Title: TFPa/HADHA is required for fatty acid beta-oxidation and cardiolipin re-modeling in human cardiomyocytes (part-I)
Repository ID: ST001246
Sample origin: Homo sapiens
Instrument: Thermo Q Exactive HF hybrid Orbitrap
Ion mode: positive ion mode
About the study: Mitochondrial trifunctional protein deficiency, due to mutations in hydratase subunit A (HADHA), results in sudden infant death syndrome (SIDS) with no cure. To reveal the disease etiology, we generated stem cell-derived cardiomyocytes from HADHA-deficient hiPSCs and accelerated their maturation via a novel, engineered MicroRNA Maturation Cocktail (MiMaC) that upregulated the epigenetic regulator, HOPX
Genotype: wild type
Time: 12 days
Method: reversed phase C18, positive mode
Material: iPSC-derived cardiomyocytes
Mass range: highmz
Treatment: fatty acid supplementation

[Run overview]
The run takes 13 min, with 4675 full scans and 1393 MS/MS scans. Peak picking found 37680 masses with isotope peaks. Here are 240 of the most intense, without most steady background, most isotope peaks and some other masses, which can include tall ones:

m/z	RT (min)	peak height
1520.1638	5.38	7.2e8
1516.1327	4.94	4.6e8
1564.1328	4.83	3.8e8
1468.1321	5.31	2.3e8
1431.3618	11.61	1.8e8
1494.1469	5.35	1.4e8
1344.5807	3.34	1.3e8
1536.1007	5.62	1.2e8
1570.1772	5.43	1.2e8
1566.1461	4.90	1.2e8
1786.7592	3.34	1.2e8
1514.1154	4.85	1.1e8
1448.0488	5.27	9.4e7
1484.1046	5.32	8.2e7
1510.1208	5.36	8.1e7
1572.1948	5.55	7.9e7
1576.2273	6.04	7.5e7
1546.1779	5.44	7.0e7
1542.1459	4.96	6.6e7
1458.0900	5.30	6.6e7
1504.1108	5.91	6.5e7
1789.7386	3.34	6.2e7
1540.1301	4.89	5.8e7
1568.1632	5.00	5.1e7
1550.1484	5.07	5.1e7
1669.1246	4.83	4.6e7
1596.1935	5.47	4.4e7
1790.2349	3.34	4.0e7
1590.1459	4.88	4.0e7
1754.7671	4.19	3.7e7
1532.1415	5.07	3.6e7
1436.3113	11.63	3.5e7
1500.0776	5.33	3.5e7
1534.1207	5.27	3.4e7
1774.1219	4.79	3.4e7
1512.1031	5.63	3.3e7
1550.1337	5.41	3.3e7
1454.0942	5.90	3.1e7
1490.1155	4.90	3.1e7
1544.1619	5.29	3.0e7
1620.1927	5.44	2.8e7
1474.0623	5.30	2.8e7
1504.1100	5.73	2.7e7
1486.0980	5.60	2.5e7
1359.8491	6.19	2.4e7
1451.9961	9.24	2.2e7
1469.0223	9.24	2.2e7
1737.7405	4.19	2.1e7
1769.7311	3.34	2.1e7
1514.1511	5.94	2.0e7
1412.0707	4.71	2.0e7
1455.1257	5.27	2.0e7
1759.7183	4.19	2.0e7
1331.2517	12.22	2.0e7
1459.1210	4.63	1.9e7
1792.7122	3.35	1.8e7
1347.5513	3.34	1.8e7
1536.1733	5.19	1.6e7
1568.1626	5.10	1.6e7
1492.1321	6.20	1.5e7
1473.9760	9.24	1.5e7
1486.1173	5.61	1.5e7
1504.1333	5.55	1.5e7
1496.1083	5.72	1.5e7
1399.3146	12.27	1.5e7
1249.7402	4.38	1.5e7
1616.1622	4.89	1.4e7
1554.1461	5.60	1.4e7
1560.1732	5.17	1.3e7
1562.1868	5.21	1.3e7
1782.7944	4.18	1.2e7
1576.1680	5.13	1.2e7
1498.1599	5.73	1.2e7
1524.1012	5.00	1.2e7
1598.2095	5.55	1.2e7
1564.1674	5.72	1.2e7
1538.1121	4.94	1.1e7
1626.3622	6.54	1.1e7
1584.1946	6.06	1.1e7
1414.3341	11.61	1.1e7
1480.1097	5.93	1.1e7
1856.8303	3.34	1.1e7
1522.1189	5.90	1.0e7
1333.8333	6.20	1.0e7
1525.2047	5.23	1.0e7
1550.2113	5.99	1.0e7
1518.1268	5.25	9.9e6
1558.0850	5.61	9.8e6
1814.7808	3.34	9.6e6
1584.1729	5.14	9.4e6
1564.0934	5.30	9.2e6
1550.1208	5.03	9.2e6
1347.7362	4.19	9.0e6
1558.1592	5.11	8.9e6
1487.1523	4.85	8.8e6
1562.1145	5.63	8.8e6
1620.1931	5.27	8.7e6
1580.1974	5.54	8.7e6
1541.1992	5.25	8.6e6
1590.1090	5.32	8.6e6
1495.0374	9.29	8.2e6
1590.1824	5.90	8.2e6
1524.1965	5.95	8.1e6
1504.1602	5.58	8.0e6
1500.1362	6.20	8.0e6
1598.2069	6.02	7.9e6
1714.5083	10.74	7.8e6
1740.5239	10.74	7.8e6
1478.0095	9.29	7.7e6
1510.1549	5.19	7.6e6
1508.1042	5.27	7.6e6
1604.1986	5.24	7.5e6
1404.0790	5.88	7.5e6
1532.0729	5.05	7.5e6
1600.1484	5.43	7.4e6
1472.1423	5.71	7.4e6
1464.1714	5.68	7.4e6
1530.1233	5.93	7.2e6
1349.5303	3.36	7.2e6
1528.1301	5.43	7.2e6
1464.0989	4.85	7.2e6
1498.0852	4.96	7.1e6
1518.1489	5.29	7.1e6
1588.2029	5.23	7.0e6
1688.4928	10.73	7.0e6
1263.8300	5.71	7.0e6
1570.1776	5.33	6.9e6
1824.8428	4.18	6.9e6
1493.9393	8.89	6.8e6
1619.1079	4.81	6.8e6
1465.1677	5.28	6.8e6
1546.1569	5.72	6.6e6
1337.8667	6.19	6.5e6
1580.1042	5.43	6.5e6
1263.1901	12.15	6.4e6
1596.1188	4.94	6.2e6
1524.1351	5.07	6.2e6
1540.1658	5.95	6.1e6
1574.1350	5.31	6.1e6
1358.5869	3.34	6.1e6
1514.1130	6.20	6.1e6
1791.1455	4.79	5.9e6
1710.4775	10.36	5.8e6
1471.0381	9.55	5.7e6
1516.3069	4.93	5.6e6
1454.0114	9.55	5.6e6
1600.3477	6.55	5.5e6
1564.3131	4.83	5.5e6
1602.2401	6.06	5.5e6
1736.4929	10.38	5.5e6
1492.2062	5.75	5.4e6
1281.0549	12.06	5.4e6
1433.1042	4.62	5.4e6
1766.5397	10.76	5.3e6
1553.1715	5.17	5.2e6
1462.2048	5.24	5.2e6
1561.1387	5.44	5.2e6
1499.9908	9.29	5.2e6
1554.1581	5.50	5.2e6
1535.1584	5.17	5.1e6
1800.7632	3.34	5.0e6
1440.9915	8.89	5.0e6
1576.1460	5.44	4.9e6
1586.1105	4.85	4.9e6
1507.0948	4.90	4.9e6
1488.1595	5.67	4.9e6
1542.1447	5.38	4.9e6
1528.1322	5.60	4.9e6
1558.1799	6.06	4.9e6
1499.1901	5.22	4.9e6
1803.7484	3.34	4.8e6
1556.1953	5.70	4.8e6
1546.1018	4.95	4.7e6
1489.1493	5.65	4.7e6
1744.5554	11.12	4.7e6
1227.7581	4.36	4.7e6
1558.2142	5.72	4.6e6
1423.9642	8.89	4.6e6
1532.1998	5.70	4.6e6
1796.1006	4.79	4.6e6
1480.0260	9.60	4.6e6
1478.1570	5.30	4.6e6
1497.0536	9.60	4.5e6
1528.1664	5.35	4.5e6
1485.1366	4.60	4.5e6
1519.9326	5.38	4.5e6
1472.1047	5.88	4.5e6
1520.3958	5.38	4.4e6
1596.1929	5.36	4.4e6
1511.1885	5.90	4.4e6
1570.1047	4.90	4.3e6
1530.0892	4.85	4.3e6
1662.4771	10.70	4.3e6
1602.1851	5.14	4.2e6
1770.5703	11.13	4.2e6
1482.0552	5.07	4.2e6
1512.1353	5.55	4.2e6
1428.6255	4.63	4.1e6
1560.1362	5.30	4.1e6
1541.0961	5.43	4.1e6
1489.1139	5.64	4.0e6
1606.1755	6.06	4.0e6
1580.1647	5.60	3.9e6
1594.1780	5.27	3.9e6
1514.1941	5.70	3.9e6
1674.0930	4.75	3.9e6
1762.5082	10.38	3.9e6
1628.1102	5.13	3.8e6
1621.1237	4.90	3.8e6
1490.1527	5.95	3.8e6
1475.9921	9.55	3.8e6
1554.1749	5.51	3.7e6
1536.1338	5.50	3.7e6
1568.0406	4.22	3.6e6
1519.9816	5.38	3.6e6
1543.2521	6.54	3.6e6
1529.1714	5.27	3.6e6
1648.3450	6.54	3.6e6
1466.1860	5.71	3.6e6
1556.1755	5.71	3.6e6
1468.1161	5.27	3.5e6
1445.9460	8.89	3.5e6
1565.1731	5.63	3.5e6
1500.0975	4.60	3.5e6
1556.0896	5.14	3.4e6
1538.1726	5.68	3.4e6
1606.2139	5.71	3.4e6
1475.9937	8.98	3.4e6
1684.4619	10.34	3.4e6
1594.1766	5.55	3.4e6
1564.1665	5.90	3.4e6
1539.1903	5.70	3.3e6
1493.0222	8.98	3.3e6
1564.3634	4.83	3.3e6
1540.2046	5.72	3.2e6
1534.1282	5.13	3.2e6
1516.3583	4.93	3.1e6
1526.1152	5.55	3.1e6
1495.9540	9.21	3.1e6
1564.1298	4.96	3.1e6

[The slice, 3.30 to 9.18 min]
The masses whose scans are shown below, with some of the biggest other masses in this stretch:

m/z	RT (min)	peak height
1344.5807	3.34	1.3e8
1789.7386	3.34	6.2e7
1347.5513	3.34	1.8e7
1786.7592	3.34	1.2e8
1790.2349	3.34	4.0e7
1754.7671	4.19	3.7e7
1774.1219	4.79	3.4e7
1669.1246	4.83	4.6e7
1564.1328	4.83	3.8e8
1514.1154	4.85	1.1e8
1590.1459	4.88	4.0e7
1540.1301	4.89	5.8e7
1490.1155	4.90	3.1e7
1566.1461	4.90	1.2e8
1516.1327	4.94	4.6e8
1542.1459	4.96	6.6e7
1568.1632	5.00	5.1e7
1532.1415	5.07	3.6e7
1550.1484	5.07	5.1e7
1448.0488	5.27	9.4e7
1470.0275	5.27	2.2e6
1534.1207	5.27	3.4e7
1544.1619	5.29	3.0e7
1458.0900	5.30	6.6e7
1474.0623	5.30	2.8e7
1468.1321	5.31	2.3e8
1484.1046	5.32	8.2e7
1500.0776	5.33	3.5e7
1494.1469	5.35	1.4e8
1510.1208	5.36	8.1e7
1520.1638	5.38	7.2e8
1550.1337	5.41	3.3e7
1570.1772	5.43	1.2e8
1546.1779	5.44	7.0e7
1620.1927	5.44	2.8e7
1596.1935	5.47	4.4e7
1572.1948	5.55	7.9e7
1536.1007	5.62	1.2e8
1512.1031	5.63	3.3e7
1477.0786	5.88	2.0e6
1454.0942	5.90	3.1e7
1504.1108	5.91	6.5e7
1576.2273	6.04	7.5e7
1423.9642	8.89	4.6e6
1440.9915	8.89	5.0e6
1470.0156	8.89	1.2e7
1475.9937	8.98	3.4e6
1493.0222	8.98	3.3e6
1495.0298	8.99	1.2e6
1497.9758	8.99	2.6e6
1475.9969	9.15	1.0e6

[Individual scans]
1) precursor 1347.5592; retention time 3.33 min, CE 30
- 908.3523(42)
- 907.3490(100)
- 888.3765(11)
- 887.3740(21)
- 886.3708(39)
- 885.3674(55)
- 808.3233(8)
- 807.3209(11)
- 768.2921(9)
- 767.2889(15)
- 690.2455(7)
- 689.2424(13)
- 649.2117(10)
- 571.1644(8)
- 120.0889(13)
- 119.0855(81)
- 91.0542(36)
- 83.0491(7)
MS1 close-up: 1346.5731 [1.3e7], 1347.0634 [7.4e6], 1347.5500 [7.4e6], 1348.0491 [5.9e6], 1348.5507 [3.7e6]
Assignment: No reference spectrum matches. No confident formula. Small ions: 119.0855 C9H11+, 91.0542 C7H7+, 83.0491 C5H7O+. The spectrum may be mixed.

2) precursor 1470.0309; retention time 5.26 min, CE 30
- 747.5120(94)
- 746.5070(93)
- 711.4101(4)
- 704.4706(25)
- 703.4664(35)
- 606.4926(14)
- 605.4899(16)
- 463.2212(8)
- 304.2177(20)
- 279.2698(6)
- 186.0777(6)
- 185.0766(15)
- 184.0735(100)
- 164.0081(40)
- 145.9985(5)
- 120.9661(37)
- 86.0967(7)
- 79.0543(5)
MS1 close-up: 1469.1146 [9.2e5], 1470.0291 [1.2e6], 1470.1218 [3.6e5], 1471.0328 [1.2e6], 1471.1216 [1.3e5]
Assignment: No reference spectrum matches. No confident formula. Small ions: 86.0967 C5H12N+, 79.0543 C6H7+.

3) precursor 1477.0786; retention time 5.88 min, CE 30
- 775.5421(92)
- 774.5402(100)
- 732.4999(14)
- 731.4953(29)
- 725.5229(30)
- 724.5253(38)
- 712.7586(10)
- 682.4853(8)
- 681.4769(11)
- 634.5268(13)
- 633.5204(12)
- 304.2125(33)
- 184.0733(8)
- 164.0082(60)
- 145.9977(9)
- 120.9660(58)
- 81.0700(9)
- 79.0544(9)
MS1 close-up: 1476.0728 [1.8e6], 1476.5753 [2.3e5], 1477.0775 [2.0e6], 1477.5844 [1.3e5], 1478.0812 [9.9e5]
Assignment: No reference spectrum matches. No confident formula. Small ions: 81.0700 C6H9+, 79.0544 C6H7+.

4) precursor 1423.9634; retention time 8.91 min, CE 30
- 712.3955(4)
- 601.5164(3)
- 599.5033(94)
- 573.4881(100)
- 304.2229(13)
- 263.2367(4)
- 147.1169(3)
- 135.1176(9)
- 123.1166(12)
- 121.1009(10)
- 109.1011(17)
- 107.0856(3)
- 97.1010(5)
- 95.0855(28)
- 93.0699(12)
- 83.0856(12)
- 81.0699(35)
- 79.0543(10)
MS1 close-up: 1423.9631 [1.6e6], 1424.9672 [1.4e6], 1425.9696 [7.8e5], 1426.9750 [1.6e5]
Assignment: The ion is C79H141O17P2+. Some main peaks are unassigned, so the spectrum may be mixed.

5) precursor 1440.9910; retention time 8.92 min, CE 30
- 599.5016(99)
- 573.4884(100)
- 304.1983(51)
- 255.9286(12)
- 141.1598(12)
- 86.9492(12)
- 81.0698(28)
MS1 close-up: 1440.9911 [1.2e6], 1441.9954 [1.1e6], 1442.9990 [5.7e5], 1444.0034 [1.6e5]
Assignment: Appears at about the same time as scan 4, and the two masses fit one molecule, C79H140O17P2, as [M+H]+ there and [M+NH4]+ here. That would make the ion C79H144NO17P2+.

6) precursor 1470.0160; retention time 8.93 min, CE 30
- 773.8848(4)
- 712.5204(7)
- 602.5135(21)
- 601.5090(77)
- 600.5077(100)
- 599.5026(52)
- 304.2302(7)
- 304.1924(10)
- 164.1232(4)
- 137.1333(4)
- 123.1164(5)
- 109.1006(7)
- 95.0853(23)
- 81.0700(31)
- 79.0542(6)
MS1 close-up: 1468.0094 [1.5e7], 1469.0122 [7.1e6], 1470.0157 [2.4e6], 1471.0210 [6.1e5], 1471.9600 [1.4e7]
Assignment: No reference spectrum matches. No confident formula. Small ions: 109.1006 C8H13+, 95.0853 C7H11+, 81.0700 C6H9+, 79.0542 C6H7+.

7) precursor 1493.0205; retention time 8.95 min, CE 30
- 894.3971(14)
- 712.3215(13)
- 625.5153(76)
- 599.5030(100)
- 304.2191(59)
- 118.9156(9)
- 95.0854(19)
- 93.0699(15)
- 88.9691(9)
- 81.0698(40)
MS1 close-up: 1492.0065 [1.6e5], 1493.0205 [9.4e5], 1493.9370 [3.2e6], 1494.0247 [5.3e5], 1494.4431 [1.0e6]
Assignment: Ion formula probably C83H148NO17P2+. Some main peaks are unassigned, so the spectrum may be mixed.

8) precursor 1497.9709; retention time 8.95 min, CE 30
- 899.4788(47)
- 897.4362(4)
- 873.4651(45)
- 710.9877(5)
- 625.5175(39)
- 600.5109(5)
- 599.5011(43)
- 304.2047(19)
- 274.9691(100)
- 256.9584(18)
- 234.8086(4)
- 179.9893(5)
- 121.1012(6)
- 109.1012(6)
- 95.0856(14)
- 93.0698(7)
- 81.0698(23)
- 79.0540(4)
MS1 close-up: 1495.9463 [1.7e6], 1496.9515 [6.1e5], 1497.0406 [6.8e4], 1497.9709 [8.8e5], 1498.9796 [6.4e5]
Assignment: Comes out with scan 7, and the two masses fit one molecule, C83H144O17P2, as [M+NH4]+ there and [M+Na]+ here. So this ion is probably C83H144NaO17P2+.

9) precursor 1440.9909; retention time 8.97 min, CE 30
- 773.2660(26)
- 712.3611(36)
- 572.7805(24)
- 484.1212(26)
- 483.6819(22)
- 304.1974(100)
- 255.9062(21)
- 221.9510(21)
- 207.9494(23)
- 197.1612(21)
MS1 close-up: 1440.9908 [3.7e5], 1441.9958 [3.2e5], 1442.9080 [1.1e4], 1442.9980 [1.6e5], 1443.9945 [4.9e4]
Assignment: Appears at about the same time as scan 4, and together they fit one molecule, C79H140O17P2, as [M+H]+ there and [M+NH4]+ here. So this ion is probably C79H144NO17P2+.

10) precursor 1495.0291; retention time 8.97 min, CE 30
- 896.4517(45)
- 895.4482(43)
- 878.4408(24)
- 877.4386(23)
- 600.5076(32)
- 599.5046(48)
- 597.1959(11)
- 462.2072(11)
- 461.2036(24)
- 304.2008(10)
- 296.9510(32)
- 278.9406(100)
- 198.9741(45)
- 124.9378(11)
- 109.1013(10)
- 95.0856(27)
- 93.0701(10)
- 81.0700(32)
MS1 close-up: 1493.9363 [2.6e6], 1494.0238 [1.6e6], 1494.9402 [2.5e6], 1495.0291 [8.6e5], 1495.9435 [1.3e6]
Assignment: Ion formula probably C83H148NO17P2+. The selected precursor is its M+2 isotope peak. (p = 0.79) The spectrum may be mixed.

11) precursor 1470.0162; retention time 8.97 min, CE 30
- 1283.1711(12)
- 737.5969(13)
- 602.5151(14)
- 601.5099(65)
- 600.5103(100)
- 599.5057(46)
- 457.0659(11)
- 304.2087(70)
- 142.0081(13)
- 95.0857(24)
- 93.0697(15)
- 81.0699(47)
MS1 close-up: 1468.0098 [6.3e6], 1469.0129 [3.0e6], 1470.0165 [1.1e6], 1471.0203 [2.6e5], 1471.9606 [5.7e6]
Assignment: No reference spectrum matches. No confident formula. Small ions: 95.0857 C7H11+, 93.0697 C7H9+, 81.0699 C6H9+.

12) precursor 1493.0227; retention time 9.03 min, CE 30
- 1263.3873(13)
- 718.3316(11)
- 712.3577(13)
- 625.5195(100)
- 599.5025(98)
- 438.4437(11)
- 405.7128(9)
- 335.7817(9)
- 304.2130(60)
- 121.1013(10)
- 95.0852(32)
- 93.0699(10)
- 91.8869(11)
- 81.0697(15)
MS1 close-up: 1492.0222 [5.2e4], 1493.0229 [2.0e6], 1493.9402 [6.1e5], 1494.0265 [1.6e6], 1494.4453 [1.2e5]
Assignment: Comes out with scan 8, and together they fit one molecule, C83H144O17P2, as [M+Na]+ there and [M+NH4]+ here. So this ion is probably C83H148NO17P2+.

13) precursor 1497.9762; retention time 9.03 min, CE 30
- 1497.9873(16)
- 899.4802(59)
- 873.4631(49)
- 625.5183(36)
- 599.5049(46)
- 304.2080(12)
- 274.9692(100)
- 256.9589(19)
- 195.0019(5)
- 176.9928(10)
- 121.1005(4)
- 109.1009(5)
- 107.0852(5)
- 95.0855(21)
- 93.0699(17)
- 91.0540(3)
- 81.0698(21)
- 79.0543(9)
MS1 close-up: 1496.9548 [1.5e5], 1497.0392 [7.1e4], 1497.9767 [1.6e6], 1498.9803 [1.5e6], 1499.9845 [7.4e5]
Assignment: Comes out with scan 7, and the two masses fit one molecule, C83H144O17P2, as [M+NH4]+ there and [M+Na]+ here. The ion is then C83H144NaO17P2+.

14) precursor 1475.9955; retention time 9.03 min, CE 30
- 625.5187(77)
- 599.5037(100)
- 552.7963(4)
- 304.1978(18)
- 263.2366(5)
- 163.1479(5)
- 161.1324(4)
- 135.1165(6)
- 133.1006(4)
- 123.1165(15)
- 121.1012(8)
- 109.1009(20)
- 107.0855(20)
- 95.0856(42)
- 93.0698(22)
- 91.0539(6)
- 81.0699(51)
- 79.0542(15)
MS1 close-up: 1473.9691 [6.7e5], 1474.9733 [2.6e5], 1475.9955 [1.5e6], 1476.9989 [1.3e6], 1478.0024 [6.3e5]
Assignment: Comes out with scan 8, and the two masses fit one molecule, C83H144O17P2, as [M+Na]+ there and [M+H]+ here. So this ion is probably C83H145O17P2+.

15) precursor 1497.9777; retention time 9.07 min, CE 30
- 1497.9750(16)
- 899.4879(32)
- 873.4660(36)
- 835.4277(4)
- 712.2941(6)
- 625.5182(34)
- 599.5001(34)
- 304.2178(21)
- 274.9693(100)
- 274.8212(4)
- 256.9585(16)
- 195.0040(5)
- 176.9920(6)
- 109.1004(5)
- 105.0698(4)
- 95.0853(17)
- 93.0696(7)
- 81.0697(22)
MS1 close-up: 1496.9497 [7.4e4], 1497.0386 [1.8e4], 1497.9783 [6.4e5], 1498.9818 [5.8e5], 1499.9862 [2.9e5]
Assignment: Comes out with scan 7, and together they fit one molecule, C83H144O17P2, as [M+NH4]+ there and [M+Na]+ here. That would make the ion C83H144NaO17P2+.

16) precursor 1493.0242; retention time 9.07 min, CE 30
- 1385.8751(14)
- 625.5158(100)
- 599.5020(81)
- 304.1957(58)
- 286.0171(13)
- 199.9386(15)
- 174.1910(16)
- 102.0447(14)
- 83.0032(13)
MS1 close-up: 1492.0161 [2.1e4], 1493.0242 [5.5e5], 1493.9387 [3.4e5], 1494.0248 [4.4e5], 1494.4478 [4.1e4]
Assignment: Appears at about the same time as scan 8, and the two masses fit one molecule, C83H144O17P2, as [M+Na]+ there and [M+NH4]+ here. The ion is then C83H148NO17P2+.

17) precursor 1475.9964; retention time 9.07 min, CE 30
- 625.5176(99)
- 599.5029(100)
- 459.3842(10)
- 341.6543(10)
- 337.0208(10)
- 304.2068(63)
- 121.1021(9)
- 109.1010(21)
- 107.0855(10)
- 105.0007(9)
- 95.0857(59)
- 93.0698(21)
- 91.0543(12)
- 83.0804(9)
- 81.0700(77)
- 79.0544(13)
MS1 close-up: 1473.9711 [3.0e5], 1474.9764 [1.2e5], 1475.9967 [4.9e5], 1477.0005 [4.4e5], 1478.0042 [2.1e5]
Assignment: Elutes with scan 8, and together they fit one molecule, C83H144O17P2, as [M+Na]+ there and [M+H]+ here. So this ion is probably C83H145O17P2+.

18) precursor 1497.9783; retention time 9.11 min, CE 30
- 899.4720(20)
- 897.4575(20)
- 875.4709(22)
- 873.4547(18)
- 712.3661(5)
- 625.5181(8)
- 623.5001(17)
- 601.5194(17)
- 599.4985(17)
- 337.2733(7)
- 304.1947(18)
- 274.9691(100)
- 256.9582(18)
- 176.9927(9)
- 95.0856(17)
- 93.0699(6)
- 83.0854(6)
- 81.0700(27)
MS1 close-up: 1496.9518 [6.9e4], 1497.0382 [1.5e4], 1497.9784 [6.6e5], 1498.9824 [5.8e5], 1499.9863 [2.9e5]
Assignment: Comes out with scan 7, and together they fit one molecule, C83H144O17P2, as [M+NH4]+ there and [M+Na]+ here. So this ion is probably C83H144NaO17P2+.

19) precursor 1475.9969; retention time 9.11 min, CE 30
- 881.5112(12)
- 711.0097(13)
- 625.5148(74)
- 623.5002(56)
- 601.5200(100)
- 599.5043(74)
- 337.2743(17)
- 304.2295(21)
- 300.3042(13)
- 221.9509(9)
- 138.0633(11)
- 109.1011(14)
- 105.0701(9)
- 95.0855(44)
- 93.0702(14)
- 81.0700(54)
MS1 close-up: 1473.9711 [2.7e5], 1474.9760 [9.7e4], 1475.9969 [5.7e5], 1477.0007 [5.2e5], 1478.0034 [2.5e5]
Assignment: Comes out with scan 8, and the two masses fit one molecule, C83H144O17P2, as [M+Na]+ there and [M+H]+ here. The ion is then C83H145O17P2+.

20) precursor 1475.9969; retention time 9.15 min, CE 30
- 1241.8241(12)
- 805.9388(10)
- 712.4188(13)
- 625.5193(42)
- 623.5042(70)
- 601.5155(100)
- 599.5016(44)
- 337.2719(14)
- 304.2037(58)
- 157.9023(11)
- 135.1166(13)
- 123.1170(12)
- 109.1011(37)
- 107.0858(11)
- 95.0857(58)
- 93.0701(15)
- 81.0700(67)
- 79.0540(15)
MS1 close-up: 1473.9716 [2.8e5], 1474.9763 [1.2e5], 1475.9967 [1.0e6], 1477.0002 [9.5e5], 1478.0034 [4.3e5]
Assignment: Ion formula probably C83H145O17P2+. This scan alone may not settle the call.

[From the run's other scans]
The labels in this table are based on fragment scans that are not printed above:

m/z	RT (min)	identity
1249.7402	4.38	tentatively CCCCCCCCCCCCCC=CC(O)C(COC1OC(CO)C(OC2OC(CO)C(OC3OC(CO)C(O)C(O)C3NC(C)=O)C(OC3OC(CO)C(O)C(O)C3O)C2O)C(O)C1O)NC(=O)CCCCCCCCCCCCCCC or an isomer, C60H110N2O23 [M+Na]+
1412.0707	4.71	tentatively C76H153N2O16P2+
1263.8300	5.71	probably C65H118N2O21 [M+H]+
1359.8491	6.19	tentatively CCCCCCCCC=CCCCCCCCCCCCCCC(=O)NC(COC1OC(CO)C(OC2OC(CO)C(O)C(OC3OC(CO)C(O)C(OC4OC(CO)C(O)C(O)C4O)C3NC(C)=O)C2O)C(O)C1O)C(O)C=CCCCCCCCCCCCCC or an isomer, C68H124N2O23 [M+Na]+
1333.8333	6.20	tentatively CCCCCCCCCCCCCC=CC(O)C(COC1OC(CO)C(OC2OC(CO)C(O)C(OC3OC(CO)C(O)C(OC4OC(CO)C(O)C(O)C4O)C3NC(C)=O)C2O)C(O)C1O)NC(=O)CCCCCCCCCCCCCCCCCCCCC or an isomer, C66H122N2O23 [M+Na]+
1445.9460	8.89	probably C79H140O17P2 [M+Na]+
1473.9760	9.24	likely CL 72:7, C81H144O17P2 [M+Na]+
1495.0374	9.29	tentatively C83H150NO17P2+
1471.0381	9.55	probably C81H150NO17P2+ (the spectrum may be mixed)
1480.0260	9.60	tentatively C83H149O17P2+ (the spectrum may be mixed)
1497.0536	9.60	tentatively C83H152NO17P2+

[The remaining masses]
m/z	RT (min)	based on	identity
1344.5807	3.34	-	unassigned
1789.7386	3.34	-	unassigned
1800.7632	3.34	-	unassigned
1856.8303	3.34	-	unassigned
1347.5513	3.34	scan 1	unassigned
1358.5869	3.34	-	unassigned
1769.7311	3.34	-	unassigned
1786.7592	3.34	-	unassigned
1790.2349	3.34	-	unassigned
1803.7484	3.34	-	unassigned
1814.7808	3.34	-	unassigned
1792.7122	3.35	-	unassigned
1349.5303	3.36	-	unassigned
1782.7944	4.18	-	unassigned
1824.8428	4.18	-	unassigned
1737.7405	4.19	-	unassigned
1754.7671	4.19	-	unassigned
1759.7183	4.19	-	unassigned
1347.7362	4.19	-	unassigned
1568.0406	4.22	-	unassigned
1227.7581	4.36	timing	probably [M+H]+ of the molecule that gives 1249.7402 (C60H110N2O23)
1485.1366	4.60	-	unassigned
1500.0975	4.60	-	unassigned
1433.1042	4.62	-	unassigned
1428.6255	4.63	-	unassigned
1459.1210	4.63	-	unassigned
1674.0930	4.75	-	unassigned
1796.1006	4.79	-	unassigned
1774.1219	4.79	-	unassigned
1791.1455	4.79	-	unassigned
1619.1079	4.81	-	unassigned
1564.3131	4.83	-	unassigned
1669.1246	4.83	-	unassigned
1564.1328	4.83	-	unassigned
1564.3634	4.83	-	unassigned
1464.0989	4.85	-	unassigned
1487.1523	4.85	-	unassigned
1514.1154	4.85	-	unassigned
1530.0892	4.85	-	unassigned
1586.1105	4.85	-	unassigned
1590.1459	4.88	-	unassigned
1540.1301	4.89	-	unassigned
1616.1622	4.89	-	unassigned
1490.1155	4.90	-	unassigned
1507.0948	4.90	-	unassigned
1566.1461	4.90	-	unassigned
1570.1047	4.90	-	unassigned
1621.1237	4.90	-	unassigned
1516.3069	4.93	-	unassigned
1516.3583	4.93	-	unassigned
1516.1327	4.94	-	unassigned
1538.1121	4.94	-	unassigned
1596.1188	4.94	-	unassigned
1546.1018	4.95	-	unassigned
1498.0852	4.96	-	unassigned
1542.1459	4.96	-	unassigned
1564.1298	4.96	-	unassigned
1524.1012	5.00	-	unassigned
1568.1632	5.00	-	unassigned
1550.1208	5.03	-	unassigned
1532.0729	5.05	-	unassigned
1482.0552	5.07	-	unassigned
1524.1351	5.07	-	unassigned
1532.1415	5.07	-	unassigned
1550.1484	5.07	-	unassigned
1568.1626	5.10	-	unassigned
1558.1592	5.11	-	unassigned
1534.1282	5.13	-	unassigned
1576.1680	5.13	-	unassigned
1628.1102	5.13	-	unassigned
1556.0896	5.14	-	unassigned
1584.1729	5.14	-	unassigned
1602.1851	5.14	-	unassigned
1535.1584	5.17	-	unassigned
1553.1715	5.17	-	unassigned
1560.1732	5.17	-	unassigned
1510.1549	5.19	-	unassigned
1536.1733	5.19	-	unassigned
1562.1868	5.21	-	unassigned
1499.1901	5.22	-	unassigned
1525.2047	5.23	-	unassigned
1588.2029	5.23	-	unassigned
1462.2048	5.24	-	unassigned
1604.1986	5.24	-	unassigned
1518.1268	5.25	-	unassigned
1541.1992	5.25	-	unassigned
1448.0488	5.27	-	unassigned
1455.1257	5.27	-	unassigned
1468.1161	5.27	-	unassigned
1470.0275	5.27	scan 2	unassigned
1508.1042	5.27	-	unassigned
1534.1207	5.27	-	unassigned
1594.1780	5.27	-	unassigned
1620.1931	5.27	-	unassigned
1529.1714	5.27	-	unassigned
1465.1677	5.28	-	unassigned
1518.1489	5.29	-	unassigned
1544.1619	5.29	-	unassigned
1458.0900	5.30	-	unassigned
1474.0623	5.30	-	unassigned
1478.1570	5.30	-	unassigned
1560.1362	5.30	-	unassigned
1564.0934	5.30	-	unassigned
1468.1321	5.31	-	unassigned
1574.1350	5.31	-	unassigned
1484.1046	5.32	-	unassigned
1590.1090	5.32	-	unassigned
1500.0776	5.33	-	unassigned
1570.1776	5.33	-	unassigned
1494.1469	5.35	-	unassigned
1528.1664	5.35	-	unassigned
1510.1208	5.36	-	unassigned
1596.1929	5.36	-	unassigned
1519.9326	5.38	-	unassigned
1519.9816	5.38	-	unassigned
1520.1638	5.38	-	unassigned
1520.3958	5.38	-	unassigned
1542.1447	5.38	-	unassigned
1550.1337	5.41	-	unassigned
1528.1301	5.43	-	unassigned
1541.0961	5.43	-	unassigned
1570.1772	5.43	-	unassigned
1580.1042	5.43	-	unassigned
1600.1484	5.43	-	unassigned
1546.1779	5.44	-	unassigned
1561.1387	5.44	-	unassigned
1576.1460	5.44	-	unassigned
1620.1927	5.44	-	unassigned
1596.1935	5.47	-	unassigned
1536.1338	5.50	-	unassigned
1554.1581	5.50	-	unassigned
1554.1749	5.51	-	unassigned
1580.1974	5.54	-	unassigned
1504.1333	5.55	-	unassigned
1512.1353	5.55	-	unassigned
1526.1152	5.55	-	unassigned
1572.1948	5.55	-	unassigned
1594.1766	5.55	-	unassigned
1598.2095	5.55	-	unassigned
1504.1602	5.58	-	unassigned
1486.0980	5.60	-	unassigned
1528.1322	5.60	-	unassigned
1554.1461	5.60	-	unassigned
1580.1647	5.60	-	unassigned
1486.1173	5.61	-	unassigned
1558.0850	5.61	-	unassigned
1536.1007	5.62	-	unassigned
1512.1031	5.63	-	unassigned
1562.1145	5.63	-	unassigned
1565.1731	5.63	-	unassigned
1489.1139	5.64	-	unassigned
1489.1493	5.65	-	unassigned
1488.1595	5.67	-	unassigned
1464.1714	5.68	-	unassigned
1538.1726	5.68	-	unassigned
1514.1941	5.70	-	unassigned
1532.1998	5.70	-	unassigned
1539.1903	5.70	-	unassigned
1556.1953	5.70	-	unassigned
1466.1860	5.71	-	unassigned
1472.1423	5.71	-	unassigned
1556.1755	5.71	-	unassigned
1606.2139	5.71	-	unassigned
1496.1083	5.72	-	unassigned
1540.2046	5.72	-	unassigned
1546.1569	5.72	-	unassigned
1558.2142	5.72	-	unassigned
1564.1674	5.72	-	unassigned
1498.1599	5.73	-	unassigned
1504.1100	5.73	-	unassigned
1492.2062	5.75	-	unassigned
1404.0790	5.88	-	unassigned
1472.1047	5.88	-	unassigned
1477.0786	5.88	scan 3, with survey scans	probably an isotope peak of 1476.0735
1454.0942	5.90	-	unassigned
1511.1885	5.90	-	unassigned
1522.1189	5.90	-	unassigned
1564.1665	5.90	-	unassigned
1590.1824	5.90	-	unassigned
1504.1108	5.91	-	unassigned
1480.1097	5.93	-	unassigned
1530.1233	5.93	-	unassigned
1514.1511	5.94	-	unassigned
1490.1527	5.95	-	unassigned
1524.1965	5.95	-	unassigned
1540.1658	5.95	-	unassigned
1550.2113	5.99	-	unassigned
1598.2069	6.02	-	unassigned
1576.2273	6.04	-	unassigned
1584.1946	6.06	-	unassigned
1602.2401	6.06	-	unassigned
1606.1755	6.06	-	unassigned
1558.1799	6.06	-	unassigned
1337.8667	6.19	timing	probably [M+H]+ of the molecule that gives 1359.8491 (C68H124N2O23)
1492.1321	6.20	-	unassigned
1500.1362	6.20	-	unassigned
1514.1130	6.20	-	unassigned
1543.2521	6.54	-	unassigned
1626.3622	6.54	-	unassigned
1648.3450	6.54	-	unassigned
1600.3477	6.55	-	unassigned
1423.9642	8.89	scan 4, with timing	probably [M+H]+ of the molecule that gives 1445.9460 (C79H140O17P2)
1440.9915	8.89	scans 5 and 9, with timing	probably [M+NH4]+ of the molecule that gives 1445.9460 (C79H140O17P2)
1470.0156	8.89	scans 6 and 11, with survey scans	probably an isotope peak of 1467.0066
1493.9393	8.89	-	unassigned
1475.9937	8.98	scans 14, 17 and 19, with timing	probably [M+H]+ of the molecule that gives 1497.9758 (C83H144O17P2)
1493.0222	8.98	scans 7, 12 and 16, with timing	probably [M+NH4]+ of the molecule that gives 1497.9758 (C83H144O17P2)
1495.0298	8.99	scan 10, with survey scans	probably an isotope peak of 1493.0222
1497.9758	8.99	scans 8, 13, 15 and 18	probably C83H144O17P2 [M+Na]+
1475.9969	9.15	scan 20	tentatively C83H145O17P2+
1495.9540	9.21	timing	probably [M+2Na-H]+ of the molecule that gives 1473.9760 (likely CL 72:7)
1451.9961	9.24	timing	probably [M+H]+ of the molecule that gives 1473.9760 (likely CL 72:7)
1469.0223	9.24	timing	probably [M+NH4]+ of the molecule that gives 1473.9760 (likely CL 72:7)
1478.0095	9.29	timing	probably [M+H]+ of the molecule that gives 1495.0374 (tentatively C83H146O17P2)
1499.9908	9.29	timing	probably [M+Na]+ of the molecule that gives 1495.0374 (tentatively C83H146O17P2)
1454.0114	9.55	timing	probably [M+H]+ of the molecule that gives 1471.0381 (C81H146O17P2)
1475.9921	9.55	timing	probably [M+Na]+ of the molecule that gives 1471.0381 (C81H146O17P2)
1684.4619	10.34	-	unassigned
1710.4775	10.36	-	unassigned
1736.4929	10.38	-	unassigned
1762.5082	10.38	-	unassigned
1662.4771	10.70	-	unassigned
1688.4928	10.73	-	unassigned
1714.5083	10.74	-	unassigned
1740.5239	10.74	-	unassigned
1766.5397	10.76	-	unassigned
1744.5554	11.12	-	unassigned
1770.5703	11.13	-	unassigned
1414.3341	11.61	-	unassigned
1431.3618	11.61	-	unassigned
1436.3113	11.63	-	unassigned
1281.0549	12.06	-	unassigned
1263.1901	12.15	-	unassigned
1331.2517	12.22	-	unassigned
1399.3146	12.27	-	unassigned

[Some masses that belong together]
- At 4.38 min, 2 masses probably come from one molecule, tentatively CCCCCCCCCCCCCC=CC(O)C(COC1OC(CO)C(OC2OC(CO)C(OC3OC(CO)C(O)C(O)C3NC(C)=O)C(OC3OC(CO)C(O)C(O)C3O)C2O)C(O)C1O)NC(=O)CCCCCCCCCCCCCCC or an isomer (C60H110N2O23): 1249.7402 [M+Na]+ and 1227.7581 [M+H]+.
- At 6.19 min, 2 masses probably come from one molecule, tentatively CCCCCCCCC=CCCCCCCCCCCCCCC(=O)NC(COC1OC(CO)C(OC2OC(CO)C(O)C(OC3OC(CO)C(O)C(OC4OC(CO)C(O)C(O)C4O)C3NC(C)=O)C2O)C(O)C1O)C(O)C=CCCCCCCCCCCCCC or an isomer (C68H124N2O23): 1359.8491 [M+Na]+ and 1337.8667 [M+H]+.
- At 8.89 min, 3 masses probably come from one molecule, C79H140O17P2: 1445.9460 [M+Na]+, 1423.9642 [M+H]+ and 1440.9915 [M+NH4]+.
- At 8.99 min, 3 masses probably come from one molecule, C83H144O17P2: 1497.9758 [M+Na]+, 1475.9937 [M+H]+ and 1493.0222 [M+NH4]+.
- At 9.24 min, 4 masses probably come from one molecule, likely CL 72:7 (C81H144O17P2): 1473.9760 [M+Na]+, 1451.9961 [M+H]+, 1469.0223 [M+NH4]+ and 1495.9540 [M+2Na-H]+.
- At 9.29 min, 3 masses probably come from one molecule, C83H146O17P2: 1495.0374 [M+NH4]+, 1478.0095 [M+H]+ and 1499.9908 [M+Na]+.
- At 9.55 min, 3 masses probably come from one molecule, C81H146O17P2: 1471.0381 [M+NH4]+, 1454.0114 [M+H]+ and 1475.9921 [M+Na]+.